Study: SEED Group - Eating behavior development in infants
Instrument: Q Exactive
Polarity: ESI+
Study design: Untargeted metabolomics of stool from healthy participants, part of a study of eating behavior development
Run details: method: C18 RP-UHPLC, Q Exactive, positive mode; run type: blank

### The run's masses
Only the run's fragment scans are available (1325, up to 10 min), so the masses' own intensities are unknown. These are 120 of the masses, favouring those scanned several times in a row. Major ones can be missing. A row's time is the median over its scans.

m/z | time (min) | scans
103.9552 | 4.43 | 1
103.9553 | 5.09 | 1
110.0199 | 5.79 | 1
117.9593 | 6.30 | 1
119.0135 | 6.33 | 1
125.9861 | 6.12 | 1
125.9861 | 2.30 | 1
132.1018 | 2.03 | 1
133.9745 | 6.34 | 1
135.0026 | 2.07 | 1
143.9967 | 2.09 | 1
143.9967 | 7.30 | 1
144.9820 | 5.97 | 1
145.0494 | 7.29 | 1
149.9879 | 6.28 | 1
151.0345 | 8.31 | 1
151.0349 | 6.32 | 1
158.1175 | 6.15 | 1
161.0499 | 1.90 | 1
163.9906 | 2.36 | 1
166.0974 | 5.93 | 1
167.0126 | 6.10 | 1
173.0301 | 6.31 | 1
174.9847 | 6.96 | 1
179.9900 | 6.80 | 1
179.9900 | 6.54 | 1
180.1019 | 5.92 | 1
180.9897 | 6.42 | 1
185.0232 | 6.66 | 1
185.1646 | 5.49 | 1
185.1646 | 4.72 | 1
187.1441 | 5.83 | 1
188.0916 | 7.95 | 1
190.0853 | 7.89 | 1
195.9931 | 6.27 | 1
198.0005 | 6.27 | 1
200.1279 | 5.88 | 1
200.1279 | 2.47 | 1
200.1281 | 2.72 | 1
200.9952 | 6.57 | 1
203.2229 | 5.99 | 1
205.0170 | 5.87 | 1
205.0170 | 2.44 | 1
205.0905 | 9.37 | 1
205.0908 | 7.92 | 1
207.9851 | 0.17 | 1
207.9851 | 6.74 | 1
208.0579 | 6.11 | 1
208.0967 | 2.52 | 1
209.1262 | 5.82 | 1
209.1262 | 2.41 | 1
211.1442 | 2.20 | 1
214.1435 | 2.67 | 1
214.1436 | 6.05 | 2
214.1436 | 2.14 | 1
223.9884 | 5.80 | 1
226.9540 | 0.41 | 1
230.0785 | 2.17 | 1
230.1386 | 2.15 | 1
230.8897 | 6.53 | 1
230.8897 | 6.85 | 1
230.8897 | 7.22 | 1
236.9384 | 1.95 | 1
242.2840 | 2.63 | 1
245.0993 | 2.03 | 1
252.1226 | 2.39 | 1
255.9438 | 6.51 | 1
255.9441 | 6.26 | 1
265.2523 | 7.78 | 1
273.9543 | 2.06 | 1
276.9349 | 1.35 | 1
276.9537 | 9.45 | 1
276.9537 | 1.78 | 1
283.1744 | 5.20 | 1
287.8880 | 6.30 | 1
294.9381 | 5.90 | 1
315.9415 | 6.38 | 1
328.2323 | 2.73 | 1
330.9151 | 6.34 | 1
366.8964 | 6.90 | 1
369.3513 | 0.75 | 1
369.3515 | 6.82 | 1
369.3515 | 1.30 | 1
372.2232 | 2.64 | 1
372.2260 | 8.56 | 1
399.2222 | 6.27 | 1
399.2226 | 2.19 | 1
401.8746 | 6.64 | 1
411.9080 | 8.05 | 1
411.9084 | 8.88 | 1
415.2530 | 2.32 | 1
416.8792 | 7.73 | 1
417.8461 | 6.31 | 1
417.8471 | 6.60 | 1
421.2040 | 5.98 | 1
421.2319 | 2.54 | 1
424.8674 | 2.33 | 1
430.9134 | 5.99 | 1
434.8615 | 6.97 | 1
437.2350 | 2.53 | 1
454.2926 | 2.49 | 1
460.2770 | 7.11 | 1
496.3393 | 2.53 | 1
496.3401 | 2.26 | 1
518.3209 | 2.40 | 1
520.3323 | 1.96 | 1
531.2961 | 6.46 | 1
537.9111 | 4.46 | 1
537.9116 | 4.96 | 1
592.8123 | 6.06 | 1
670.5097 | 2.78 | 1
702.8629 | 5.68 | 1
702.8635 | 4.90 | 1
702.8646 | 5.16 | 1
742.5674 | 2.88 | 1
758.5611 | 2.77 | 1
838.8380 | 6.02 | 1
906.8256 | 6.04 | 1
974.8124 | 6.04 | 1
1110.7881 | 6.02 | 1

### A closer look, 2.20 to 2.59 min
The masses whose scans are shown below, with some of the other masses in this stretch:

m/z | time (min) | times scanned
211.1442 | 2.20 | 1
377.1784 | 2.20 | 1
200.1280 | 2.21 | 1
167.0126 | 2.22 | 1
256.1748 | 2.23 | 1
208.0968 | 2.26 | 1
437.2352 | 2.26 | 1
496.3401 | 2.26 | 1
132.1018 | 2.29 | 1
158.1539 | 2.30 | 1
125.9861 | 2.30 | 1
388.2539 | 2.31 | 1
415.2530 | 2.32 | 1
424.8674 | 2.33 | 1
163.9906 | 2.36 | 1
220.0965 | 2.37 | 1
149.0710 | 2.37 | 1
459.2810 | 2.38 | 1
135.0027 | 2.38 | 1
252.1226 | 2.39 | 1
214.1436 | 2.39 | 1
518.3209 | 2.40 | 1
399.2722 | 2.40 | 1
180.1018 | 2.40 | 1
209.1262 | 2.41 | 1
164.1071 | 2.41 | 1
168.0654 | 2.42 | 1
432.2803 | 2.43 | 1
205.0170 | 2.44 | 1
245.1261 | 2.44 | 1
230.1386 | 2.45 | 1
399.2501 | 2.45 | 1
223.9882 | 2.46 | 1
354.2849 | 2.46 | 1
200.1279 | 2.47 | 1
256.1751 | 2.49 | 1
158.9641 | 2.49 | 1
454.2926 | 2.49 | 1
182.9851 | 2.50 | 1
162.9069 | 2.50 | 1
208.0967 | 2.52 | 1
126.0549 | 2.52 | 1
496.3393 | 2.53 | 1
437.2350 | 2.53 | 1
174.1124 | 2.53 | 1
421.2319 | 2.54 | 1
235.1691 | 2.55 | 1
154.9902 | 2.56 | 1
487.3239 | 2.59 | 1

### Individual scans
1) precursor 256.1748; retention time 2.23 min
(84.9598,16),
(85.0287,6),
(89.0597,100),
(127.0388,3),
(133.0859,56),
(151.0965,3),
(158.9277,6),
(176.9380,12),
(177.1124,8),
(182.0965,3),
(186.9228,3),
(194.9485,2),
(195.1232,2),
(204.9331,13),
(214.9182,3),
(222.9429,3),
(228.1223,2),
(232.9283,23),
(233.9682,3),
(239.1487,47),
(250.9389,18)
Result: Likely pentaethylene glycol, OCCOCCOCCOCCOCCO or a close isomer (C10H22O6, [M+NH4]+). Likely class: Organooxygen compounds.
Ranked candidates for C10H22O6 [M+NH4]+: pentaethylene glycol, OCCOCCOCCOCCOCCO 0.41; not listed 0.59

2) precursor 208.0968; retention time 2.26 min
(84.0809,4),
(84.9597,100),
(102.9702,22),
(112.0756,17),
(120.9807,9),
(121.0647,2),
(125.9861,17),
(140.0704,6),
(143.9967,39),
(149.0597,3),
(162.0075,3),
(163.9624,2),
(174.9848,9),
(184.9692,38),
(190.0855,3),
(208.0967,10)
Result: Composition C11H14NO3+; not identified further. This scan alone may not settle the call. Some main peaks are unassigned, so the spectrum may be mixed.

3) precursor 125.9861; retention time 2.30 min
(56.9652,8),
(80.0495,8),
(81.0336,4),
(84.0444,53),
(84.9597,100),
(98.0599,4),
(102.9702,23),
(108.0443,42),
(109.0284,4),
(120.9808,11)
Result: Likely calcium adduct ion: CaC3H4NO2+.

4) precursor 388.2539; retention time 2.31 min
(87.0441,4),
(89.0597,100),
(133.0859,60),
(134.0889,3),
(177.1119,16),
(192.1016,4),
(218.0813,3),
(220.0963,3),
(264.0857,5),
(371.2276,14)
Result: Likely Octaethylene glycol, OCCOCCOCCOCCOCCOCCOCCOCCO (C16H34O9, [M+NH4]+). Likely class: Organooxygen compounds.
Ranked candidates for C16H34O9 [M+NH4]+: Octaethylene glycol, OCCOCCOCCOCCOCCOCCOCCOCCO 0.89; not listed 0.11

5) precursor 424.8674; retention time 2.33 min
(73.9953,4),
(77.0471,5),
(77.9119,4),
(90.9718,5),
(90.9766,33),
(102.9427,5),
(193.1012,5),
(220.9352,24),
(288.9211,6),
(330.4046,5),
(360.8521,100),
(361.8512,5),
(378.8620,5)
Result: Likely inorganic or metal-containing ion.

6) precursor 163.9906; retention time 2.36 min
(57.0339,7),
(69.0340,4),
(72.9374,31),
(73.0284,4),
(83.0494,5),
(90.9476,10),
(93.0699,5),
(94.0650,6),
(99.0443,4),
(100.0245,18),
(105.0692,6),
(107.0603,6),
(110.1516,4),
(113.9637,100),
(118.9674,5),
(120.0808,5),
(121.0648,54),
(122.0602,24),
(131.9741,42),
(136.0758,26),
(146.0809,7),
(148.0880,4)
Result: Likely iron adduct ion: FeC5H6N3+.

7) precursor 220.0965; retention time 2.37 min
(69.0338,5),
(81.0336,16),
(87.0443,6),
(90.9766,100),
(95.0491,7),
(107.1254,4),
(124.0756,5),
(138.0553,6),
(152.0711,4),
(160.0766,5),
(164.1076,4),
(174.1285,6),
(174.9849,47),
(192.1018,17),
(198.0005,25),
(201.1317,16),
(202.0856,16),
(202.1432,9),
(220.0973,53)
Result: Composition C12H14NO3+; not identified further. This ion alone may not settle the call. Some main peaks are unassigned, so the spectrum may be mixed.

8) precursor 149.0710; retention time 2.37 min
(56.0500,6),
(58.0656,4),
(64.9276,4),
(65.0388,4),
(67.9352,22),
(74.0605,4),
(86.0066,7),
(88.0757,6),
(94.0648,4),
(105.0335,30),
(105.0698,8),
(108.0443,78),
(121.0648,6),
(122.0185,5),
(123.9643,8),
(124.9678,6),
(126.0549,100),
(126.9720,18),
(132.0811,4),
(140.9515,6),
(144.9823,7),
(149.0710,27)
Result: Tentative composition C8H9N2O+. The call may need more than this one scan.

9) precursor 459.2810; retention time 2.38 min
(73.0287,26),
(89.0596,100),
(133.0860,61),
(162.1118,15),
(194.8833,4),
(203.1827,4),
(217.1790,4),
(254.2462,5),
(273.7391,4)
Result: Likely decaethylene glycol, OCCOCCOCCOCCOCCOCCOCCOCCOCCOCCO (C20H42O11, [M+H]+). Likely class: Organooxygen compounds.
Ranked candidates for C20H42O11 [M+H]+: decaethylene glycol, OCCOCCOCCOCCOCCOCCOCCOCCOCCOCCO 0.89; not listed 0.11

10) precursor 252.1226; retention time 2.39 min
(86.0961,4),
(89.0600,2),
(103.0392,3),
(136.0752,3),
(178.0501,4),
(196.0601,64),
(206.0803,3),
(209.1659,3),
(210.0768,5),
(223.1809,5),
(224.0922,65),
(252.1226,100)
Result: Likely CCOC(=O)c1cc(C(=O)OCC)c(C)nc1C (C13H17NO4, [M+H]+). Likely class: Pyridines and derivatives.
Ranked candidates for C13H17NO4 [M+H]+: CCOC(=O)c1cc(C(=O)OCC)c(C)nc1C 0.72; diethyl 2-ethylpyridine-3,5-dicarboxylate, CCOC(=O)c1cnc(CC)c(C(=O)OCC)c1 0.08; not listed 0.20

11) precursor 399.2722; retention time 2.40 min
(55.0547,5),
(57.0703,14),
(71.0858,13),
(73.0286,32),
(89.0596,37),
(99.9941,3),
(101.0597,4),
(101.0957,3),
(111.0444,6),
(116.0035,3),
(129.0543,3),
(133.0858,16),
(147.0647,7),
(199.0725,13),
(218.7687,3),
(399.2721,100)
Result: Tentative composition C22H39O6+. This scan alone may not settle the call.

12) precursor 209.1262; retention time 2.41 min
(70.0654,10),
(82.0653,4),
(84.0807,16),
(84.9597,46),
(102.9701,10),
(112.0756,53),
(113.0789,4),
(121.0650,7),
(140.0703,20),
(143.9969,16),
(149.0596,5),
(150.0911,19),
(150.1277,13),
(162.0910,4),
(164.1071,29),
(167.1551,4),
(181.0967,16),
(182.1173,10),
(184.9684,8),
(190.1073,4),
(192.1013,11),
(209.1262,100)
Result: Tentative composition C9H18N2NaO2+. This ion alone may not settle the call.

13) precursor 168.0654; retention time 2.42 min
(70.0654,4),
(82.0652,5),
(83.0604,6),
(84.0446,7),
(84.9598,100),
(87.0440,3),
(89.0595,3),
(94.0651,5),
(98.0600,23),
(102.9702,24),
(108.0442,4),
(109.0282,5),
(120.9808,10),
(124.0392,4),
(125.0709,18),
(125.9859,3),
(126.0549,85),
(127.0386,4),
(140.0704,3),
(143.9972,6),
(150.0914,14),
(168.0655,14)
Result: Composition C8H10NO3+; not identified further. Some main peaks are unassigned, so the spectrum may be mixed.

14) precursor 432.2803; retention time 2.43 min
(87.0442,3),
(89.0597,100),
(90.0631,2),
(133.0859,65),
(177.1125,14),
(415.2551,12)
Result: Likely Nonaethylene glycol, OCCOCCOCCOCCOCCOCCOCCOCCOCCO (C18H38O10, [M+NH4]+). Likely class: Organooxygen compounds.
Ranked candidates for C18H38O10 [M+NH4]+: Nonaethylene glycol, OCCOCCOCCOCCOCCOCCOCCOCCOCCO 0.88; not listed 0.12

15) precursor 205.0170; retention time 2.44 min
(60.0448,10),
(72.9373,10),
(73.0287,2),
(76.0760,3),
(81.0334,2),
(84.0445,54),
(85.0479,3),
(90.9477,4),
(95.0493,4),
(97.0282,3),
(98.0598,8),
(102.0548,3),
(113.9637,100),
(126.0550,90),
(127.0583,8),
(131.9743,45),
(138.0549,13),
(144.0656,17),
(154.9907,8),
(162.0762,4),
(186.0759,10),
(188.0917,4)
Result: Likely inorganic or metal-containing ion. This scan alone may not settle the call.

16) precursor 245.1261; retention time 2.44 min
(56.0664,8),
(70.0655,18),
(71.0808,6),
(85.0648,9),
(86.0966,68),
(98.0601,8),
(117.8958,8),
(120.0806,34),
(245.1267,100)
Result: By mass alone: 120.0806 C8H10N+, 98.0601 C5H8NO+, 86.0966 C5H12N+, 85.0648 C5H9O+, 70.0655 C4H8N+.

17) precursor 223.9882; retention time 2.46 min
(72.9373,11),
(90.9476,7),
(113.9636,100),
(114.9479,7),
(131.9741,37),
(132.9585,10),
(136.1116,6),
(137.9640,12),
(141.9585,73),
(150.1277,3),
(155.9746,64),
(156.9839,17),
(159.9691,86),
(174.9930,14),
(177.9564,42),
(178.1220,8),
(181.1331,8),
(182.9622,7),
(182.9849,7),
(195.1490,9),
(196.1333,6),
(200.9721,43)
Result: Likely inorganic or metal-containing ion.

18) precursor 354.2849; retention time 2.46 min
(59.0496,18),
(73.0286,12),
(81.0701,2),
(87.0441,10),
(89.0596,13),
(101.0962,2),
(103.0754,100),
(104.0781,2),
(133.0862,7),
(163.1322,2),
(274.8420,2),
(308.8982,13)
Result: Ion C17H40NO6+, likely [M+NH4]+ of C17H36O6; structure open. Likely class: Organooxygen compounds.
Ranked candidates for C17H36O6 [M+NH4]+: CCCCCCOCCOCCOCCOCCOCCOC 0.15; not listed 0.85

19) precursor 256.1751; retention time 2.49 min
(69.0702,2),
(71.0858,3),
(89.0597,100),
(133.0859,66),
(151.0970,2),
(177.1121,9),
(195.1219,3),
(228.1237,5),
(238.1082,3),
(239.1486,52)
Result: Likely pentaethylene glycol, OCCOCCOCCOCCOCCO or a close isomer (C10H22O6, [M+NH4]+). Likely class: Organooxygen compounds.
Ranked candidates for C10H22O6 [M+NH4]+: pentaethylene glycol, OCCOCCOCCOCCOCCO 0.45; not listed 0.55

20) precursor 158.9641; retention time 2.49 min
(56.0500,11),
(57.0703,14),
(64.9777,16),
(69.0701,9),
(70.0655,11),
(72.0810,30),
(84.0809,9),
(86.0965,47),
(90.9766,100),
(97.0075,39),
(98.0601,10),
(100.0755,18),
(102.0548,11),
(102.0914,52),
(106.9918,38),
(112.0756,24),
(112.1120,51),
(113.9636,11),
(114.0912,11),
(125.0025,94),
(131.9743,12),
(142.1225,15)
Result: Unknown.

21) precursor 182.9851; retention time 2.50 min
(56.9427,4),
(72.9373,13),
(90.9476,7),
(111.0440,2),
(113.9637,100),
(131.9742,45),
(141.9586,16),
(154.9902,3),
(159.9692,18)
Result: Likely inorganic or metal-containing ion.

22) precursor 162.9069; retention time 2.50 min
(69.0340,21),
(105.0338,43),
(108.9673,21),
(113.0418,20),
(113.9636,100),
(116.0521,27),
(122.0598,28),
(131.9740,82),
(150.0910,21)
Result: Likely inorganic or metal-containing ion. This scan alone may not settle the call.

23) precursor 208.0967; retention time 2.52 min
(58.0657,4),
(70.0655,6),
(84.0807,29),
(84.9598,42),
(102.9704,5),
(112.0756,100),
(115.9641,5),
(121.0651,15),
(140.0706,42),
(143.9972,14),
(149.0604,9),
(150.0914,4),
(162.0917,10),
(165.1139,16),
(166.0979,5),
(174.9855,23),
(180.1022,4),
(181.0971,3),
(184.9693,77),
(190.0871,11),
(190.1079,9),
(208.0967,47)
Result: Tentatively 1-[2-(furan-2-yl)-2-oxoethyl]piperidin-2-one, O=C(CN1CCCCC1=O)c1ccco1 (C11H13NO3, [M+H]+).
Ranked candidates for C11H13NO3 [M+H]+: 1-[2-(furan-2-yl)-2-oxoethyl]piperidin-2-one, O=C(CN1CCCCC1=O)c1ccco1 0.53; not listed 0.47

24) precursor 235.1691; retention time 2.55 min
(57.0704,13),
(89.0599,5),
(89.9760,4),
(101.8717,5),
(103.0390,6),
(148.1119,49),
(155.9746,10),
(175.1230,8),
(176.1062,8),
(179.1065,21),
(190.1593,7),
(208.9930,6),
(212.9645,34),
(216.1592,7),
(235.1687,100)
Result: Tentative composition C15H23O2+.

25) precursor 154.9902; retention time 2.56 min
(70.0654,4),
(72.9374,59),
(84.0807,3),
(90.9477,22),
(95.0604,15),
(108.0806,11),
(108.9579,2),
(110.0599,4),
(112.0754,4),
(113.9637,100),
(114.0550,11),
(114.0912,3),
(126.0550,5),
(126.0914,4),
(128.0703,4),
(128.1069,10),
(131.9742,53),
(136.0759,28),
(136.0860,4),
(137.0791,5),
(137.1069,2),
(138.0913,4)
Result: Likely iron adduct ion: FeC4H7N2O+.

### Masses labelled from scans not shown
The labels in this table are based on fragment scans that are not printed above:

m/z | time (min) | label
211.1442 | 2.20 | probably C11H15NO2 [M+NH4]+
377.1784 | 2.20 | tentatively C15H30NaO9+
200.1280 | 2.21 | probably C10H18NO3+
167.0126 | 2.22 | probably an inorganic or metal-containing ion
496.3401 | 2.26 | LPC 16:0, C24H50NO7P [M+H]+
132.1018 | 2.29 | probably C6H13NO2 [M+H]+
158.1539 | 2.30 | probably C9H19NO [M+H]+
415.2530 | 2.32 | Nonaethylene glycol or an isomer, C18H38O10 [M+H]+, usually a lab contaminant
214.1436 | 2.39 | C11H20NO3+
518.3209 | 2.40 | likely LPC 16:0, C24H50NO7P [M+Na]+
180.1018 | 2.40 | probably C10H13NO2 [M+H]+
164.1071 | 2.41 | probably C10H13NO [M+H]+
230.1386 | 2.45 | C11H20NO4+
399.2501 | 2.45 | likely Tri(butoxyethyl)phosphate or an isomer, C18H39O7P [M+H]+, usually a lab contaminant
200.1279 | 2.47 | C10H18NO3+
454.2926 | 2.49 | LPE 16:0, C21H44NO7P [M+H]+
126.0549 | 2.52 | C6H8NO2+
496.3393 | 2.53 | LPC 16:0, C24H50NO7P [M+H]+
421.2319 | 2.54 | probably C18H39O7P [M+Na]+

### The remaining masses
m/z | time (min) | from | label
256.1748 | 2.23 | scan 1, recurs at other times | likely pentaethylene glycol or an isomer, C10H22O6 [M+NH4]+, usually a lab contaminant (perhaps background, or a peak's tail)
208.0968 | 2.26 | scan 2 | probably C11H14NO3+ (the spectrum may be mixed)
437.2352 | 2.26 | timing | probably [M+Na]+ of the molecule that gives 415.2530 (Nonaethylene glycol or an isomer), usually a lab contaminant
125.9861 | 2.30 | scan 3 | probably a calcium adduct ion
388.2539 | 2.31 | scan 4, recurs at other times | likely Octaethylene glycol, C16H34O9 [M+NH4]+, usually a lab contaminant (perhaps background, or a peak's tail)
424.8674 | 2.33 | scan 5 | probably an inorganic or metal-containing ion
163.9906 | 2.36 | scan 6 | probably an iron adduct ion
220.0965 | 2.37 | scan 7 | probably C12H14NO3+ (the spectrum may be mixed)
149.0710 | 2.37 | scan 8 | tentatively C8H9N2O+
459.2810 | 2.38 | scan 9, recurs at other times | likely decaethylene glycol, C20H42O11 [M+H]+, usually a lab contaminant (perhaps background, or a peak's tail)
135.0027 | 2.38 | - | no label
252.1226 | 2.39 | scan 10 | likely CCOC(=O)c1cc(C(=O)OCC)c(C)nc1C, C13H17NO4 [M+H]+
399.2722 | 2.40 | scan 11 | tentatively C22H39O6+
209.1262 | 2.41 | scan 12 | tentatively C9H18N2NaO2+
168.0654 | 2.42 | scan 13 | probably C8H10NO3+ (the spectrum may be mixed)
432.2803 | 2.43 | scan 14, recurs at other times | likely Nonaethylene glycol, C18H38O10 [M+NH4]+, usually a lab contaminant (perhaps background, or a peak's tail)
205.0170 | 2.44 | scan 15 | probably an inorganic or metal-containing ion
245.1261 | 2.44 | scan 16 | no label
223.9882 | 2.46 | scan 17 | probably an inorganic or metal-containing ion
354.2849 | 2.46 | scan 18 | probably C17H36O6 [M+NH4]+
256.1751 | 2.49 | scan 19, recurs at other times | likely pentaethylene glycol or an isomer, C10H22O6 [M+NH4]+, usually a lab contaminant (perhaps background, or a peak's tail)
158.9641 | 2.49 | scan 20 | no label
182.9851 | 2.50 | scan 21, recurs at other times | probably an inorganic or metal-containing ion (perhaps background, or a peak's tail)
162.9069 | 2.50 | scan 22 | probably an inorganic or metal-containing ion
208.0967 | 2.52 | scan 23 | tentatively 1-[2-(furan-2-yl)-2-oxoethyl]piperidin-2-one, C11H13NO3 [M+H]+
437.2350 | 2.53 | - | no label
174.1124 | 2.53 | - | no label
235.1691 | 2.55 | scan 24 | tentatively C15H23O2+
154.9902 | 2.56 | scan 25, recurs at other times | probably an iron adduct ion (perhaps background, or a peak's tail)
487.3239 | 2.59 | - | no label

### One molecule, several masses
- At 2.32 min, 2 masses probably come from one molecule, Nonaethylene glycol or an isomer (C18H38O10), usually a lab contaminant: 415.2530 [M+H]+ and 437.2352 [M+Na]+.